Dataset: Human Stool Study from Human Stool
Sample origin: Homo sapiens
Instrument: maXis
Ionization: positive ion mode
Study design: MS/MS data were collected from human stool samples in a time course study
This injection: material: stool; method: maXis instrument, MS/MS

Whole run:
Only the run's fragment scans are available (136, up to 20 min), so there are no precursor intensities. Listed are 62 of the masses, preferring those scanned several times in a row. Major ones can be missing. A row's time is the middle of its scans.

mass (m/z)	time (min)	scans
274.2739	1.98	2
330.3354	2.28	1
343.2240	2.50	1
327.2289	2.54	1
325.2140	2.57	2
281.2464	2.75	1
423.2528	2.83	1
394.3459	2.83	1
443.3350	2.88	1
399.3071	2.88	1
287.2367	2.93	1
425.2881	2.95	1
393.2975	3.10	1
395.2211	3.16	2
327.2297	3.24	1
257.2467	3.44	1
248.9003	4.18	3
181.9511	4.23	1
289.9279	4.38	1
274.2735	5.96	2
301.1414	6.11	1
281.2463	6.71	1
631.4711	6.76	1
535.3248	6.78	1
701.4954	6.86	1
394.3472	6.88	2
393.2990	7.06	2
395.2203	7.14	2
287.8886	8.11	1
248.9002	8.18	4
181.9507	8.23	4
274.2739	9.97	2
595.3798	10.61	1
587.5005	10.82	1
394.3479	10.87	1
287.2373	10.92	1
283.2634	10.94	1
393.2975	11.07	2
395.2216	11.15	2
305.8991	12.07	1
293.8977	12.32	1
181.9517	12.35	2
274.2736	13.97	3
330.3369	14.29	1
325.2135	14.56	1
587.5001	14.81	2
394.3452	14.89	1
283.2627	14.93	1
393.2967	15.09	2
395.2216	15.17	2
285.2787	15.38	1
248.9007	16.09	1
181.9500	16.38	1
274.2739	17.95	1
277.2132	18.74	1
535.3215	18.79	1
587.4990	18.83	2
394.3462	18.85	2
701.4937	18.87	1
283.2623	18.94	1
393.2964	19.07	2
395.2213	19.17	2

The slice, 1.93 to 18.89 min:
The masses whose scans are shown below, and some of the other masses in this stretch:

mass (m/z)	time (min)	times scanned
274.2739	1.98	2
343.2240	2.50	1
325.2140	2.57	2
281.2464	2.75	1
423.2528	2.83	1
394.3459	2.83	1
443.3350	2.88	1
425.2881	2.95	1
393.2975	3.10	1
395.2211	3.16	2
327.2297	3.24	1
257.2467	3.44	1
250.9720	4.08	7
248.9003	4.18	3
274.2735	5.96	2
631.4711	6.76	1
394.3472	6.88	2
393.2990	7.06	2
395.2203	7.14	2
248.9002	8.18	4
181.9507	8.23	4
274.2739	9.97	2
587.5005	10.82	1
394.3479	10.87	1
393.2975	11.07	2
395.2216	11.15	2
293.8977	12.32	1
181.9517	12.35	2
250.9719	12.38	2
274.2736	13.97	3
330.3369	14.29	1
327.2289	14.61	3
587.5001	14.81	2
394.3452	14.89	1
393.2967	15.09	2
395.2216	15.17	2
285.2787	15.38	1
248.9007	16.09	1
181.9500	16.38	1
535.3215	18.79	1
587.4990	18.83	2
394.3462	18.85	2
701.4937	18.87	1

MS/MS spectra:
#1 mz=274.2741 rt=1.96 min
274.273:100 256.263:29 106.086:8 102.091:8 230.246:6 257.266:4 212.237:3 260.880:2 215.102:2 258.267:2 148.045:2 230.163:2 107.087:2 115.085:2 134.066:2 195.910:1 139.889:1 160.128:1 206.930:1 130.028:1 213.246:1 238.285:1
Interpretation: Tentatively Lauryldiethanolamine, CCCCCCCCCCCCN(CCO)CCO or a related isomer (C16H35NO2, [M+H]+).
Peaks:
274.273 = C16H36NO2+ precursor
256.263 = C16H34NO+ loss of H2O
230.246 = C14H32NO+ loss of C2H4O
212.237 = C14H30N+ loss of C2H6O2
106.086 = C4H12NO2+ loss of C12H24
102.091 = C5H12NO+ loss of C11H24O

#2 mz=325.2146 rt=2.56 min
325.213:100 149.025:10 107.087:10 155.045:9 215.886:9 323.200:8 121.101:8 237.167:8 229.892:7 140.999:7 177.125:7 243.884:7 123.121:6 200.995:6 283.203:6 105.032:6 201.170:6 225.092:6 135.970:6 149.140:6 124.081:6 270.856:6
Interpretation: Ion formula C20H30NaO2+; adduct and structure open. Another ion of the same compound would help confirm this.

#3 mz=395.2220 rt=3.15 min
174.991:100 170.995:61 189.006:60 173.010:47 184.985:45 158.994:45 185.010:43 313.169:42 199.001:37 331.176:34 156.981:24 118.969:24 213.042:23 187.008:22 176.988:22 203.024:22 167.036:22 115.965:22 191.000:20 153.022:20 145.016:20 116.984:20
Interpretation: Reads as metal adduct ion. This scan alone may not settle the call.

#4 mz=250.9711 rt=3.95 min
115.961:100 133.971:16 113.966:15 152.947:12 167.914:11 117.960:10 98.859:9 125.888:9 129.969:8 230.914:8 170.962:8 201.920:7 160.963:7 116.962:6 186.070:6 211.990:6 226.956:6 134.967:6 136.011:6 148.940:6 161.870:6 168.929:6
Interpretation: Ranked ion formulas (unconfirmed): C7H8ClN2O2S2+, score 0.22.

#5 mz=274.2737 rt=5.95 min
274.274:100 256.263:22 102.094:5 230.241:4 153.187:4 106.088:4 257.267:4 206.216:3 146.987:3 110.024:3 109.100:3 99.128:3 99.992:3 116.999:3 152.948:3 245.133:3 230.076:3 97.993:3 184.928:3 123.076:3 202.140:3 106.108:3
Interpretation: Ion formula probably C16H36NO2+.

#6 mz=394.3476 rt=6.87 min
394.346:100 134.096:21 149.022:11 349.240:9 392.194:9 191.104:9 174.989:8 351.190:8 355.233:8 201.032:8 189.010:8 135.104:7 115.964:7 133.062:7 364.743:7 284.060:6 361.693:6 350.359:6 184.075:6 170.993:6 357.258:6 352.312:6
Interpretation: Ion formula probably C28H44N+. This scan alone may not settle the call.

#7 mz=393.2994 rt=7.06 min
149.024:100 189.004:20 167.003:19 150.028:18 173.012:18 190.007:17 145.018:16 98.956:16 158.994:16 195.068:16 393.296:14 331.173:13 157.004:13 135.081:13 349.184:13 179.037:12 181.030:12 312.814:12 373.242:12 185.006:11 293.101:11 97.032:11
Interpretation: Ion formula probably C22H42NaO4+. This scan alone may not settle the call. Some main peaks are unassigned, so the spectrum may be mixed.

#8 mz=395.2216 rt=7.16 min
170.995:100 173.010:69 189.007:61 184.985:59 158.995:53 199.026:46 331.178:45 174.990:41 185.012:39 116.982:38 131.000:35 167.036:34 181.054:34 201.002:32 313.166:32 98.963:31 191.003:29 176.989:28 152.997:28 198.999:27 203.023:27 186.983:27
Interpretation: Reads as metal adduct ion. This scan alone may not settle the call.

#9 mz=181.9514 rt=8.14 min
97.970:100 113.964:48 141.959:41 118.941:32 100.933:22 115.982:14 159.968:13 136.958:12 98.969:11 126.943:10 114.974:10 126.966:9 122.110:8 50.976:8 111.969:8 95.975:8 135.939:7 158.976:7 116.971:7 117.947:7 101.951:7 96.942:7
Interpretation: Reads as inorganic or metal-containing ion.

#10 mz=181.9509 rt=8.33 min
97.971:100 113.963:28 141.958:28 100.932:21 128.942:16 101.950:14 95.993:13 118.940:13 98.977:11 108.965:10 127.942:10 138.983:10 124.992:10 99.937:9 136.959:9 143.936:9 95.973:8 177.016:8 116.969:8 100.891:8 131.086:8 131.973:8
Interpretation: Reads as inorganic or metal-containing ion.

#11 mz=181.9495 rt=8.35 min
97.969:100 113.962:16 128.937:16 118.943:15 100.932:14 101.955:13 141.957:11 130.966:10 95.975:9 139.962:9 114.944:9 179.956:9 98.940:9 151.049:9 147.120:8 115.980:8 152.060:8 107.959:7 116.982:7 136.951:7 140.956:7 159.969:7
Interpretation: Reads as inorganic or metal-containing ion. This scan alone may not settle the call.

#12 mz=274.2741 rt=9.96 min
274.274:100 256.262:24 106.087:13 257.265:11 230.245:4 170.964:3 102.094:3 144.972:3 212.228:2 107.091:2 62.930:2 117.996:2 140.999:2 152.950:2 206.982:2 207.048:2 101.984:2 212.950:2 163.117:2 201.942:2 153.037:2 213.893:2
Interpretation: Ion formula probably C16H36NO2+.
Peaks:
274.274 = C16H36NO2+ precursor
256.262 = C16H34NO+ loss of H2O
106.087 = C4H12NO2+ loss of C12H24
Chance of each structure for C16H32O2 [M+NH4]+:
Palmitic acid, CCCCCCCCCCCCCCCC(=O)O 24%
something else 76%

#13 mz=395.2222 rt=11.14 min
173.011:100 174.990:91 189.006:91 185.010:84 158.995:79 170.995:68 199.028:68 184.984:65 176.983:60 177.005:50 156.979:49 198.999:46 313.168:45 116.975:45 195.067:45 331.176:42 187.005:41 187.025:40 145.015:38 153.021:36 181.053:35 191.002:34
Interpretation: Reads as metal adduct ion. This scan alone may not settle the call.

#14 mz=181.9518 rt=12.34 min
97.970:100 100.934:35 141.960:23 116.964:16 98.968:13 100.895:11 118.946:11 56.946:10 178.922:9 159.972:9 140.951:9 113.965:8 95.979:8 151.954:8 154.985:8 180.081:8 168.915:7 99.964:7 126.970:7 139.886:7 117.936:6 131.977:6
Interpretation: Reads as inorganic or metal-containing ion. This scan alone may not settle the call.

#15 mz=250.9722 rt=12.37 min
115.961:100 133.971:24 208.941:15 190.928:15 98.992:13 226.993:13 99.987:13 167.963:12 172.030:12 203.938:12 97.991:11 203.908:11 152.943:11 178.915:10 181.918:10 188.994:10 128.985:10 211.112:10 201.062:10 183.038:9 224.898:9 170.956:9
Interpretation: Ranked ion formulas (unconfirmed): C7H8ClN2O2S2+, score 0.11.

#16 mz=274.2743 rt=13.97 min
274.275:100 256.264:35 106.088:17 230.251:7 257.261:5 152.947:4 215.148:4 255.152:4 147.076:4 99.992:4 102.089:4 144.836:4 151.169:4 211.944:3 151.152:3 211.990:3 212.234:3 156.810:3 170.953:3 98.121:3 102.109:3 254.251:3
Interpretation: Ion formula probably C16H36NO2+.

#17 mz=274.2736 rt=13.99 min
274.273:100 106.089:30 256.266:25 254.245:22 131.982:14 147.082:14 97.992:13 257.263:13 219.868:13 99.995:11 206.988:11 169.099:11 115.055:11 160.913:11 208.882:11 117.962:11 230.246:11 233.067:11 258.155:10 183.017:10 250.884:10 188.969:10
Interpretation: Ion formula probably C16H36NO2+. Some main peaks are unassigned, so the spectrum may be mixed.

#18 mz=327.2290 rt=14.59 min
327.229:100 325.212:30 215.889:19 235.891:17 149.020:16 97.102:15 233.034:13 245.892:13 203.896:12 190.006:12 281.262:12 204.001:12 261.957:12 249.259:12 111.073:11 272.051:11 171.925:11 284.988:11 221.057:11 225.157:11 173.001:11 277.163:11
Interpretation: Ion formula probably C20H32NaO2+. Another ion of the same compound would help confirm this. Some main peaks are unassigned, so the spectrum may be mixed.

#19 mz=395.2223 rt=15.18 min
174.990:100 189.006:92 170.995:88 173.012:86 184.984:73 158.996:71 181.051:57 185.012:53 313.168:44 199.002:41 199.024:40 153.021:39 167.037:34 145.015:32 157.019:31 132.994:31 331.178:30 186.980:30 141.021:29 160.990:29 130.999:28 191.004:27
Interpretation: Reads as metal adduct ion. This scan alone may not settle the call.

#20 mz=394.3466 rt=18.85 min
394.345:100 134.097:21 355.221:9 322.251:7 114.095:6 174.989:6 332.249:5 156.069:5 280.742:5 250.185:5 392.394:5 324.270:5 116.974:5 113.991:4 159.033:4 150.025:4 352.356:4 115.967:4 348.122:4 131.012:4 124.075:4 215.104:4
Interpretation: Ion formula probably C28H44N+. This scan alone may not settle the call.

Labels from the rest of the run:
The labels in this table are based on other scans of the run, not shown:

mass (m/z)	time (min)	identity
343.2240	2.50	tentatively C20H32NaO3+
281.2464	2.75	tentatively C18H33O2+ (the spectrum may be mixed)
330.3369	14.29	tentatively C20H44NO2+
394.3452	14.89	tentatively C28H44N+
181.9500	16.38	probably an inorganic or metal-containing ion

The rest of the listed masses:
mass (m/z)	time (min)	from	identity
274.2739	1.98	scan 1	tentatively Lauryldiethanolamine or an isomer, C16H35NO2 [M+H]+, usually a lab contaminant
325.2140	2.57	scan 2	probably C20H30NaO2+
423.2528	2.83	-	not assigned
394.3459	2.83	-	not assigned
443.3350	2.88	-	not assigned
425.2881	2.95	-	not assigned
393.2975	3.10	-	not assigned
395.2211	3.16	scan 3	probably a metal adduct ion
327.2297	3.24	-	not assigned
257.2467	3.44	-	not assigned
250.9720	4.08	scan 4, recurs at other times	not assigned (perhaps background, or a peak's tail)
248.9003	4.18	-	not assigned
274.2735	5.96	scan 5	tentatively C16H36NO2+
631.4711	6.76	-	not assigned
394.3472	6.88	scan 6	tentatively C28H44N+
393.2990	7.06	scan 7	tentatively C22H42NaO4+ (the spectrum may be mixed)
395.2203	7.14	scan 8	probably a metal adduct ion
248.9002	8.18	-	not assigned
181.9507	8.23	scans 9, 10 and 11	probably an inorganic or metal-containing ion
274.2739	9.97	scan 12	tentatively C16H36NO2+
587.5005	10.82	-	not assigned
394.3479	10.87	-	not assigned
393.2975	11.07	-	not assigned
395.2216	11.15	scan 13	probably a metal adduct ion
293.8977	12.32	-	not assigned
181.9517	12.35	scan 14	probably an inorganic or metal-containing ion
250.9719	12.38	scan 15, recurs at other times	not assigned (perhaps background, or a peak's tail)
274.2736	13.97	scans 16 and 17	tentatively C16H36NO2+
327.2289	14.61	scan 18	tentatively C20H32NaO2+ (the spectrum may be mixed)
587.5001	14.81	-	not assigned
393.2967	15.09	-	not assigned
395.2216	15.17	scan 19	probably a metal adduct ion
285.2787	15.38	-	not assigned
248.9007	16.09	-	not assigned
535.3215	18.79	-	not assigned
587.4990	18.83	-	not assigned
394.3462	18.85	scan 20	tentatively C28H44N+
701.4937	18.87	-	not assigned